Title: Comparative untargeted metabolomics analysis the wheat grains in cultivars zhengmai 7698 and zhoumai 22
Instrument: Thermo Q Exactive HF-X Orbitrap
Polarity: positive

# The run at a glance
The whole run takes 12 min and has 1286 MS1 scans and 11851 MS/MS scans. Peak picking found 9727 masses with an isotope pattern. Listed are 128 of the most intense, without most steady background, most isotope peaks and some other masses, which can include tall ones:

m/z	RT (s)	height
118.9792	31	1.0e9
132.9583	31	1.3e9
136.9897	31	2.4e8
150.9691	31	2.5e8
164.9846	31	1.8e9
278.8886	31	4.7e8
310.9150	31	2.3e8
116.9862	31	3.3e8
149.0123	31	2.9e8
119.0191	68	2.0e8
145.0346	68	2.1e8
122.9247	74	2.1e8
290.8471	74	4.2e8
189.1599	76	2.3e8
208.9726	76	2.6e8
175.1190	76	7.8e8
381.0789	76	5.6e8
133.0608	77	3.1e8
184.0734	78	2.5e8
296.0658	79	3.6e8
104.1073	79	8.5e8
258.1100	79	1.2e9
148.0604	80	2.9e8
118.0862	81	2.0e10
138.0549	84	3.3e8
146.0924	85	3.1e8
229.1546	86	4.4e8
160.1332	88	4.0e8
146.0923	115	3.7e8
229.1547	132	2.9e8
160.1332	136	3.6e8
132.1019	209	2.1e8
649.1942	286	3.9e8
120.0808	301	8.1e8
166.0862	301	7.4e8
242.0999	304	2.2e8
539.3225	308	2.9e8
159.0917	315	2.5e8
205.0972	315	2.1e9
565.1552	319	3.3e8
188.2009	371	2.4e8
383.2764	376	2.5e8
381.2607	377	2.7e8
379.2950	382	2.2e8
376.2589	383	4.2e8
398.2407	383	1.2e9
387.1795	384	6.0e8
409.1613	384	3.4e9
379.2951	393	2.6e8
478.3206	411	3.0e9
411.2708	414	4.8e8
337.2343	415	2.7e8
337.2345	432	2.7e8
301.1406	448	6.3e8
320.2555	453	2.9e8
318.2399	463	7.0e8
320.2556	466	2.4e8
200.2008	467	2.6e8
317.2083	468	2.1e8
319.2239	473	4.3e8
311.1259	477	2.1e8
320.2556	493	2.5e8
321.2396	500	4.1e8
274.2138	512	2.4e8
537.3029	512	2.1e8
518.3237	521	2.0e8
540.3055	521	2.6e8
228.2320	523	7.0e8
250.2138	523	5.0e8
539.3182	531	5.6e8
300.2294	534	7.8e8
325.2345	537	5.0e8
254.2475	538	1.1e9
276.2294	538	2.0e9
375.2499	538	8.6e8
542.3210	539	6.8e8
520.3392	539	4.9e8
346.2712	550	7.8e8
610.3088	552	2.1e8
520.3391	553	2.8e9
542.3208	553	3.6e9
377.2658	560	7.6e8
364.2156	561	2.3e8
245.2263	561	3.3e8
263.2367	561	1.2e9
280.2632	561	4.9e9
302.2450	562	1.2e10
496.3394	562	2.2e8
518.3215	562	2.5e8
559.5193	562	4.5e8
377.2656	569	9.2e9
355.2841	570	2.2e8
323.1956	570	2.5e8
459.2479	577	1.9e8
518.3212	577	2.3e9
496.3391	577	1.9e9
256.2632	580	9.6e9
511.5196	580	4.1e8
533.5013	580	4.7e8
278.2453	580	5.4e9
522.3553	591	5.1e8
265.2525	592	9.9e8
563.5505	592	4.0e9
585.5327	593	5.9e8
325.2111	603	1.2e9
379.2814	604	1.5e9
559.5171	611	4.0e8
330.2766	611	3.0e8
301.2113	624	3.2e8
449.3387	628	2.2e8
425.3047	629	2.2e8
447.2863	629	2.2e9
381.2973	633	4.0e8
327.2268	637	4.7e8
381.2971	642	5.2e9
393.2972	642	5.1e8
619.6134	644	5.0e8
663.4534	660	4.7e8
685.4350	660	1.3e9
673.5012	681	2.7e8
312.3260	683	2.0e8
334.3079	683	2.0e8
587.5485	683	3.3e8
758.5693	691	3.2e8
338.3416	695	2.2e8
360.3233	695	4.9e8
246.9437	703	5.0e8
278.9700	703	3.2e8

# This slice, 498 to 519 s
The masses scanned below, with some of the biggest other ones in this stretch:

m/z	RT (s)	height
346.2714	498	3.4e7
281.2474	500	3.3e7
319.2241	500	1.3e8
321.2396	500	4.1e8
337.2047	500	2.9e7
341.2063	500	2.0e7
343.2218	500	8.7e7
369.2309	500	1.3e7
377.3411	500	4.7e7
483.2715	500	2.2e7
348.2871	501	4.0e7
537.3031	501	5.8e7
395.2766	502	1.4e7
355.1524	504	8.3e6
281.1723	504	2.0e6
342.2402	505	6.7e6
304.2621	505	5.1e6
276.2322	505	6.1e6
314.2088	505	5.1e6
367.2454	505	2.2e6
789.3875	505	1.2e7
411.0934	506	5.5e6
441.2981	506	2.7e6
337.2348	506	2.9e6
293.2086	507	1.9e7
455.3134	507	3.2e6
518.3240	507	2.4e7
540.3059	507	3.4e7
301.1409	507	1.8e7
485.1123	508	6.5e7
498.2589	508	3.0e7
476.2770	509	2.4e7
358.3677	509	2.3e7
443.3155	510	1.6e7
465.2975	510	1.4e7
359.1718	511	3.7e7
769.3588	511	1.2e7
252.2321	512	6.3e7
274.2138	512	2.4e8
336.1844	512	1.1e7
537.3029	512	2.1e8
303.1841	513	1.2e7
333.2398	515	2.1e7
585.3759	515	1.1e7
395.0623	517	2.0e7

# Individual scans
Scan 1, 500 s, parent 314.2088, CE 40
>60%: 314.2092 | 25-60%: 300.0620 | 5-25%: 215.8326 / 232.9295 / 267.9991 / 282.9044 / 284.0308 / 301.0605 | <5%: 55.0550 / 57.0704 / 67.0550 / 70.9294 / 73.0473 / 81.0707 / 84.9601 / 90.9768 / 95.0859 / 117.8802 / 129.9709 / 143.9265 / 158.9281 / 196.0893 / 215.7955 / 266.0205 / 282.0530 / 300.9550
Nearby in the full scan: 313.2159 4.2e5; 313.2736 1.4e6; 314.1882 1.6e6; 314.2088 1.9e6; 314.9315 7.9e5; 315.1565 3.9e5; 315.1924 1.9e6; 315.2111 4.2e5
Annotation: By mass alone: 95.0859 C7H11+, 81.0707 C6H9+, 67.0550 C5H7+, 57.0704 C4H9+, 55.0550 C4H7+. No confident formula. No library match. The spectrum may be mixed.

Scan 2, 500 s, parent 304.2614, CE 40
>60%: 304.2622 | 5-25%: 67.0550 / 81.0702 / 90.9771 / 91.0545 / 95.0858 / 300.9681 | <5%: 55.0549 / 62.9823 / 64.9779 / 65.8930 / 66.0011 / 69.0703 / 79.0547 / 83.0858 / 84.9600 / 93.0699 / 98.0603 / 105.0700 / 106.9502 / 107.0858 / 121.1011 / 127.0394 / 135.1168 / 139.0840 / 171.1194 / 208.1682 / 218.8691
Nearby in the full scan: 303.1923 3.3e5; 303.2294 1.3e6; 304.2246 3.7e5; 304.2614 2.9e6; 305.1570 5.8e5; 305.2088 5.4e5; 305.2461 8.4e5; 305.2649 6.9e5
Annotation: Ion formula C18H35NNaO+; adduct and structure open. This ion alone may not settle the call. Estimated probability 0.95.
Assigned peaks: 55.0549: C4H7+; 67.0550: C5H7+; 69.0703: C5H9+; 79.0547: C6H7+; 81.0702: C6H9+; 83.0858: C6H11+; 91.0545: C7H7+; 93.0699: C7H9+; 95.0858: C7H11+; 98.0603: C5H8NO+; 105.0700: C8H9+; 107.0858: C8H11+; 121.1011: C9H13+; 135.1168: C10H15+; 208.1682: C11H23NNaO+ (loss of C7H12); 304.2622: C18H35NNaO+ (precursor)

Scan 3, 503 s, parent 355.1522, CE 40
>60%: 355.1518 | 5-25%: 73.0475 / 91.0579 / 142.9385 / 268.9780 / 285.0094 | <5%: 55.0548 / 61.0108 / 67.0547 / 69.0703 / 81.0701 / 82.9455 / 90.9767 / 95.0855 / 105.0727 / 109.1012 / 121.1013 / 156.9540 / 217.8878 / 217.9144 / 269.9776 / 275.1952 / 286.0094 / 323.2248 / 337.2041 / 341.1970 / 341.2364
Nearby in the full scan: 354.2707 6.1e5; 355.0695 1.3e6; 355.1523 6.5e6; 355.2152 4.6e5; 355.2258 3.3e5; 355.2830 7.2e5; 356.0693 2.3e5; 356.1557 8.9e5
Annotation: Likely siloxane background ion. Estimated probability 0.95.

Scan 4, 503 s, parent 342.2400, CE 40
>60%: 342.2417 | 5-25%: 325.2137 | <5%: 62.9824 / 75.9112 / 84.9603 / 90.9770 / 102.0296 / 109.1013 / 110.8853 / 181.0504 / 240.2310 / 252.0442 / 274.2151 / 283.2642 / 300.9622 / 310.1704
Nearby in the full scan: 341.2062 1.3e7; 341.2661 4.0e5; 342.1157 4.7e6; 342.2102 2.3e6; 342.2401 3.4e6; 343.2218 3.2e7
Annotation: Losses from the precursor: NH3 to 325.2137. By mass alone: 109.1013 C8H13+. No confident formula. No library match. The spectrum may be mixed.

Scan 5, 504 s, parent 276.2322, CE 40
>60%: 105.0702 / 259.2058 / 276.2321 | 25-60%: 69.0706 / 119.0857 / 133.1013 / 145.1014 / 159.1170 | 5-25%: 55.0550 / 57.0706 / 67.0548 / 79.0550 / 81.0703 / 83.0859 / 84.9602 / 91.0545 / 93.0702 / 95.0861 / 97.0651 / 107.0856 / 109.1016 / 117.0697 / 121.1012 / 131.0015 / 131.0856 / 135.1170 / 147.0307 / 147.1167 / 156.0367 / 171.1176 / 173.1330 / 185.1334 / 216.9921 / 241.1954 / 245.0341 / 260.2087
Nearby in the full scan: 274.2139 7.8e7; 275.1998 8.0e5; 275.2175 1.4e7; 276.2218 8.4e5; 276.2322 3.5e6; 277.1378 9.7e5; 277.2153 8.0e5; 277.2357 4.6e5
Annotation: Ion formula C18H30NO+; adduct and structure open. Estimated probability 0.99.
Assigned peaks: 55.0550: C4H7+; 57.0706: C4H9+; 67.0548: C5H7+; 69.0706: C5H9+; 79.0550: C6H7+; 81.0703: C6H9+; 83.0859: C6H11+; 91.0545: C7H7+; 93.0702: C7H9+; 95.0861: C7H11+; 97.0651: C6H9O+; 105.0702: C8H9+; 107.0856: C8H11+; 109.1016: C8H13+; 117.0697: C9H9+; 119.0857: C9H11+; 121.1012: C9H13+; 131.0856: C10H11+; 133.1013: C10H13+; 135.1170: C10H15+; 145.1014: C11H13+; 147.1167: C11H15+; 159.1170: C12H15+; 173.1330: C13H17+; 241.1954: C18H25+ (loss of H2O + NH3); 259.2058: C18H27O+ (loss of NH3); 276.2321: C18H30NO+ (precursor)

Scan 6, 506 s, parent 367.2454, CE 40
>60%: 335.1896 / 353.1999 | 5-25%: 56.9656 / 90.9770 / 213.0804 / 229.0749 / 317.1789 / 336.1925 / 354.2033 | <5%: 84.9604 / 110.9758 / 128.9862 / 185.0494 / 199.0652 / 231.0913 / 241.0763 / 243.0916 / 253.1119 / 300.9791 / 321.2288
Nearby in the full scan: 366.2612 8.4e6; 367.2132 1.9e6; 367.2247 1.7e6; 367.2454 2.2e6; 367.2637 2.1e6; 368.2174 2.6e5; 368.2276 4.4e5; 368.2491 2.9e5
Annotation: Best ion formula, uncertain: C19H36NaO5+. This ion alone may not settle the call. Much of the strong signal is not assigned to this ion. The spectrum may be mixed.

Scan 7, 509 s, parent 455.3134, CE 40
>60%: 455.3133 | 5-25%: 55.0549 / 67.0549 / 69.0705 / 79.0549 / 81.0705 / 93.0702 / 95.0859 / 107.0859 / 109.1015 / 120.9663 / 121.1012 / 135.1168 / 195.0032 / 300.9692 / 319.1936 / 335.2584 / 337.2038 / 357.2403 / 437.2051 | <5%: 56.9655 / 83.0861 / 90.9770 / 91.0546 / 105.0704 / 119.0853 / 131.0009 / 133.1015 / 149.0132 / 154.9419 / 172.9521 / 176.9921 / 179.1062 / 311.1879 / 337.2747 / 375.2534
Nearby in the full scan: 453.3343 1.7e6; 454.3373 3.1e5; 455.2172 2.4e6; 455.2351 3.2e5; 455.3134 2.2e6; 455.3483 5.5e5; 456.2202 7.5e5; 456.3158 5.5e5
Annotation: By mass alone: 135.1168 C10H15+, 133.1015 C10H13+, 121.1012 C9H13+, 119.0853 C9H11+, 109.1015 C8H13+, 107.0859 C8H11+, 105.0704 C8H9+, 95.0859 C7H11+, 93.0702 C7H9+, 91.0546 C7H7+, 83.0861 C6H11+, 81.0705 C6H9+, 79.0549 C6H7+, 69.0705 C5H9+, 67.0549 C5H7+, 55.0549 C4H7+. Often a marker: 91.0546 (benzyl or tropylium); isomers are possible. No confident formula. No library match. The spectrum may be mixed.

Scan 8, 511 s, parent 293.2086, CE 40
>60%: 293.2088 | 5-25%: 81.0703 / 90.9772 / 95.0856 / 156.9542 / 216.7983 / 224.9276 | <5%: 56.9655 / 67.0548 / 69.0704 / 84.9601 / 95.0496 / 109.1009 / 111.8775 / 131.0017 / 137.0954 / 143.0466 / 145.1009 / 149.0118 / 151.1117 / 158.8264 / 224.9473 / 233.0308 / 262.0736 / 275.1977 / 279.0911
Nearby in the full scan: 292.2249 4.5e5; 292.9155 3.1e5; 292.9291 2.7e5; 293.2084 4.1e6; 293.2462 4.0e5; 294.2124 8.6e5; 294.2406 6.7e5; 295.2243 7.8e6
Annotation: Best ion formula, uncertain: C16H30NaO3+. This ion alone may not settle the call.

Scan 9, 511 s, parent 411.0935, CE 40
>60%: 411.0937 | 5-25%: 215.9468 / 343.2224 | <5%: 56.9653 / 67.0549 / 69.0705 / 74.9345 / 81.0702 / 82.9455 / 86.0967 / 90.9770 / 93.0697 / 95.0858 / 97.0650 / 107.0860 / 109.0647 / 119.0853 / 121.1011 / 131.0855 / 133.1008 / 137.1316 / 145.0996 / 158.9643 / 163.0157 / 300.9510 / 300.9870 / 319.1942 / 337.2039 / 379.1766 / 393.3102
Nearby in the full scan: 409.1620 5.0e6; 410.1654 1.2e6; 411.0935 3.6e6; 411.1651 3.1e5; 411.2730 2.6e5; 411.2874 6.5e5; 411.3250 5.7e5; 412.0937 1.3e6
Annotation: By mass alone: 131.0855 C10H11+, 121.1011 C9H13+, 119.0853 C9H11+, 107.0860 C8H11+, 97.0650 C6H9O+, 95.0858 C7H11+, 93.0697 C7H9+, 86.0967 C5H12N+, 81.0702 C6H9+, 69.0705 C5H9+, 67.0549 C5H7+. Often a marker: 86.0967 (leucine or isoleucine immonium); isomers are possible. No confident formula. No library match.

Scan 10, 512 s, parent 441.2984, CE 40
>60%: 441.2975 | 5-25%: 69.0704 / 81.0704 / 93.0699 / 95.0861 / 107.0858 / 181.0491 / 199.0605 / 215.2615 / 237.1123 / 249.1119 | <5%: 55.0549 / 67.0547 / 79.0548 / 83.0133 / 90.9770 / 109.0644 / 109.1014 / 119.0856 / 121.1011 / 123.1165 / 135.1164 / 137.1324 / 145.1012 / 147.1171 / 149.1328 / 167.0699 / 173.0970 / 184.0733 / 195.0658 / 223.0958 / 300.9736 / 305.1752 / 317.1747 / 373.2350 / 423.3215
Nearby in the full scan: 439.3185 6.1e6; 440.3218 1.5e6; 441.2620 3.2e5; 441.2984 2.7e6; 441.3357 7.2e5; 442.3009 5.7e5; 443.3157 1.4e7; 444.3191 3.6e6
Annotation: By mass alone: 149.1328 C11H17+, 147.1171 C11H15+, 145.1012 C11H13+, 137.1324 C10H17+, 123.1165 C9H15+, 121.1011 C9H13+, 119.0856 C9H11+, 109.1014 C8H13+, 107.0858 C8H11+, 95.0861 C7H11+, 93.0699 C7H9+, 83.0133 C4H3O2+, 81.0704 C6H9+, 79.0548 C6H7+, 69.0704 C5H9+, 67.0547 C5H7+, 55.0549 C4H7+. No confident formula. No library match.

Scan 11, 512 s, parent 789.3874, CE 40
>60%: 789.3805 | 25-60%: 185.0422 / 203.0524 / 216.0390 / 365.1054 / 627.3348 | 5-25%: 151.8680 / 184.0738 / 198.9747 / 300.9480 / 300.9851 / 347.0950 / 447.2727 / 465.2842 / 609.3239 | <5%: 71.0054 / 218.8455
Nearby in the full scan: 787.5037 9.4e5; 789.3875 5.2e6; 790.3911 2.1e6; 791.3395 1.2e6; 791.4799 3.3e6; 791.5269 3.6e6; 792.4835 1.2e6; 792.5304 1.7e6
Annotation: Losses from the precursor: C6H10O5 to 627.3348, C6H12O6 to 609.3239, C12H20O10 to 465.2842. No confident formula. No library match.

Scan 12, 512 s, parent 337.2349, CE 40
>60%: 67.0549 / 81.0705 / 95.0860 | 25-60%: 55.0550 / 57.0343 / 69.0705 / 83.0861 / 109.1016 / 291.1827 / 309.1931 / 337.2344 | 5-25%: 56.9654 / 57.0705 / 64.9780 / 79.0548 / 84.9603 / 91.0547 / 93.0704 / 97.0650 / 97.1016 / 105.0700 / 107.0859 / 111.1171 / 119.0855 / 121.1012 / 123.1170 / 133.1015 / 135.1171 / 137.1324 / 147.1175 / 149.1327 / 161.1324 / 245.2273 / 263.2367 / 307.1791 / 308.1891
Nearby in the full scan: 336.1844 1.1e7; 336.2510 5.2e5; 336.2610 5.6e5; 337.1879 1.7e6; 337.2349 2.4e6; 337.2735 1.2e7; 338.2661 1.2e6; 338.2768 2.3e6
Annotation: Best ion formula, uncertain: C18H34NaO4+. Estimated probability 0.53. The spectrum may be mixed.
Assigned peaks: 55.0550: C4H7+; 57.0343: C3H5O+; 57.0705: C4H9+; 67.0549: C5H7+; 69.0705: C5H9+; 79.0548: C6H7+; 81.0705: C6H9+; 83.0861: C6H11+; 91.0547: C7H7+; 93.0704: C7H9+; 95.0860: C7H11+; 97.0650: C6H9O+; 97.1016: C7H13+; 105.0700: C8H9+; 107.0859: C8H11+; 109.1016: C8H13+; 111.1171: C8H15+; 119.0855: C9H11+; 121.1012: C9H13+; 123.1170: C9H15+; 133.1015: C10H13+; 135.1171: C10H15+; 137.1324: C10H17+; 147.1175: C11H15+; 149.1327: C11H17+; 161.1324: C12H17+; 245.2273: C18H29+; 263.2367: C18H31O+; 337.2344: C18H34NaO4+ (precursor)

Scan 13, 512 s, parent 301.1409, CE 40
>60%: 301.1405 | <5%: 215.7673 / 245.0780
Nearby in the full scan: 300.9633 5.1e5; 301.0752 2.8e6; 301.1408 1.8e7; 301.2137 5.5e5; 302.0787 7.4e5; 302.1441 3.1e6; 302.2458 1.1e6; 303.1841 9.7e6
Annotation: Best ion formula, uncertain: C16H22NaO4+. A better scan would help confirm this.

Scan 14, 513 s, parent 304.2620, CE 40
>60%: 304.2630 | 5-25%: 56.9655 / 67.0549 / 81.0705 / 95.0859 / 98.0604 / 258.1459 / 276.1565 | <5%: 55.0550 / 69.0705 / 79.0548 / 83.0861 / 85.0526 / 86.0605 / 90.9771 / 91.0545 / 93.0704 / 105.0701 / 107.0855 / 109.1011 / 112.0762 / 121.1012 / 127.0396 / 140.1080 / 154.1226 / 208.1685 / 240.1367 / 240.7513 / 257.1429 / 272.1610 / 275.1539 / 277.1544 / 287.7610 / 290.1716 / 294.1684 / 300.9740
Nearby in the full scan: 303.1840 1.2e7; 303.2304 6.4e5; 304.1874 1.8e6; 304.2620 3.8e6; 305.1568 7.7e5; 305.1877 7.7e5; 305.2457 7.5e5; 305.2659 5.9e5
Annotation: Best ion formula, uncertain: C20H34NO+. Estimated probability 0.59.
Structure candidates for C20H33NO [M+H]+, most likely first: CCC=CCC=CCC=CCCCCCCCC1=NCCO1 (in silico), p=0.12; something else, p=0.88
Assigned peaks: 55.0550: C4H7+; 67.0549: C5H7+; 69.0705: C5H9+; 79.0548: C6H7+; 81.0705: C6H9+; 83.0861: C6H11+; 86.0605: C4H8NO+; 91.0545: C7H7+; 93.0704: C7H9+; 95.0859: C7H11+; 98.0604: C5H8NO+; 105.0701: C8H9+; 107.0855: C8H11+; 109.1011: C8H13+; 112.0762: C6H10NO+; 121.1012: C9H13+; 140.1080: C8H14NO+; 154.1226: C9H16NO+; 304.2630: C20H34NO+ (precursor)

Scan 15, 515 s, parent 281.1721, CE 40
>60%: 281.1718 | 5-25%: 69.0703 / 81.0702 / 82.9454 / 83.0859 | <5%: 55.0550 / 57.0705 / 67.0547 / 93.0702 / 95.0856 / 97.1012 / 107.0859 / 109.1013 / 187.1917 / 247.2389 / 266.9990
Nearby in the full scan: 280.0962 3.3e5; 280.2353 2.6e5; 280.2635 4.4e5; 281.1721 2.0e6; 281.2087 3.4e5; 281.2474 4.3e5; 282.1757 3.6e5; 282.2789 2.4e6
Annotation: C14H26NaO4+; most likely C14H26O4 as [M+Na]+. No structure assigned. Estimated probability 0.73.
Assigned peaks: 55.0550: C4H7+; 57.0705: C4H9+; 67.0547: C5H7+; 69.0703: C5H9+; 81.0702: C6H9+; 83.0859: C6H11+; 93.0702: C7H9+; 95.0856: C7H11+; 97.1012: C7H13+; 107.0859: C8H11+; 109.1013: C8H13+; 281.1718: C14H26NaO4+ (precursor)

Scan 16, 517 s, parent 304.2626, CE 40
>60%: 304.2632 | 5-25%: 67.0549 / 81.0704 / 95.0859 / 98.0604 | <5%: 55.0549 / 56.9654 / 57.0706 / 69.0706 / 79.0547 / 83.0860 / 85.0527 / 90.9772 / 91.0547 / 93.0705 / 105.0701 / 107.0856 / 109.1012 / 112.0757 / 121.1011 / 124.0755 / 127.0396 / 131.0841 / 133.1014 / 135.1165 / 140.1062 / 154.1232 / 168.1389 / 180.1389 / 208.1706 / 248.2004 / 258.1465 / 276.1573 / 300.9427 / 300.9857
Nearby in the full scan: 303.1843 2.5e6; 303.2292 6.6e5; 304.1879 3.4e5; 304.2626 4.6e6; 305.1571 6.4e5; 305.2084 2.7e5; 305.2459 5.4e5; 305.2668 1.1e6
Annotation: Best ion formula, uncertain: C20H34NO+. Possibly formed in the source. Estimated probability 0.59.
Assigned peaks: 55.0549: C4H7+; 57.0706: C4H9+; 67.0549: C5H7+; 69.0706: C5H9+; 79.0547: C6H7+; 81.0704: C6H9+; 83.0860: C6H11+; 91.0547: C7H7+; 93.0705: C7H9+; 95.0859: C7H11+; 98.0604: C5H8NO+; 105.0701: C8H9+; 107.0856: C8H11+; 109.1012: C8H13+; 112.0757: C6H10NO+; 121.1011: C9H13+; 124.0755: C7H10NO+; 133.1014: C10H13+; 135.1165: C10H15+; 154.1232: C9H16NO+; 168.1389: C10H18NO+; 180.1389: C11H18NO+; 208.1706: C13H22NO+ (loss of C7H12); 304.2632: C20H34NO+ (precursor)

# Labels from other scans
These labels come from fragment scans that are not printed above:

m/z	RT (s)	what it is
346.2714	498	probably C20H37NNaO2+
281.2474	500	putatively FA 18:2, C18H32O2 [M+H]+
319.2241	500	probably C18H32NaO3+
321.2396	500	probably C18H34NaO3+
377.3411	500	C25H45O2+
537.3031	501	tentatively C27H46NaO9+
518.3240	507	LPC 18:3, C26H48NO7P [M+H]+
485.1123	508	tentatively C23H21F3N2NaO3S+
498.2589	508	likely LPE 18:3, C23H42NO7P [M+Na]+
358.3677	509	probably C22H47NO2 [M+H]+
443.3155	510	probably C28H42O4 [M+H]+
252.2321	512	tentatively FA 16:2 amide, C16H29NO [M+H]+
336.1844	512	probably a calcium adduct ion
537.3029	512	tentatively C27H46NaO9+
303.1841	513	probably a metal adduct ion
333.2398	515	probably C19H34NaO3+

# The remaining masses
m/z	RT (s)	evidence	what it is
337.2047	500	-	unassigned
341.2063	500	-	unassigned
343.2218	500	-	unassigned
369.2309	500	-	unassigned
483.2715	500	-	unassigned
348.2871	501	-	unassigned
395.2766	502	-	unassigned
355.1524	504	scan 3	probably a siloxane background ion
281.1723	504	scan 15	probably C14H26O4 [M+Na]+
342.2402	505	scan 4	unassigned
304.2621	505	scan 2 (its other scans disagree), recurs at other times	probably C18H35NNaO+ (perhaps background, or a peak's tail)
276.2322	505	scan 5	C18H30NO+
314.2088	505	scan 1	unassigned
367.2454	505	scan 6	tentatively C19H36NaO5+ (the spectrum may be mixed)
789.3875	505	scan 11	unassigned
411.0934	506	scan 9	unassigned
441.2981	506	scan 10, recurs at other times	unassigned (perhaps background, or a peak's tail)
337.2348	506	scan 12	tentatively C18H34NaO4+ (the spectrum may be mixed)
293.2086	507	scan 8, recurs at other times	tentatively C16H30NaO3+ (perhaps background, or a peak's tail)
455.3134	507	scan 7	unassigned
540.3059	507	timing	probably [M+Na]+ of the molecule that gives 518.3240 (LPC 18:3)
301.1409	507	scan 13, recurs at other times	tentatively C16H22NaO4+ (perhaps background, or a peak's tail)
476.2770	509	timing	probably [M+H]+ of the molecule that gives 498.2589 (likely LPE 18:3)
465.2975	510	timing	probably [M+Na]+ of the molecule that gives 443.3155 (C28H42O4)
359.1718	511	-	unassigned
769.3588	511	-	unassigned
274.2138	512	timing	probably [M+Na]+ of the molecule that gives 252.2321 (tentatively FA 16:2 amide)
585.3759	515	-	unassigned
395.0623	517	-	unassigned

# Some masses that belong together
- At 507 s, 2 masses probably come from one molecule, LPC 18:3 (C26H48NO7P): 518.3240 [M+H]+ and 540.3059 [M+Na]+.
- At 508 s, 2 masses probably come from one molecule, likely LPE 18:3 (C23H42NO7P): 498.2589 [M+Na]+ and 476.2770 [M+H]+.
- At 510 s, 2 masses probably come from one molecule, C28H42O4: 443.3155 [M+H]+ and 465.2975 [M+Na]+.
- At 512 s, 2 masses probably come from one molecule, tentatively FA 16:2 amide (C16H29NO): 252.2321 [M+H]+ and 274.2138 [M+Na]+.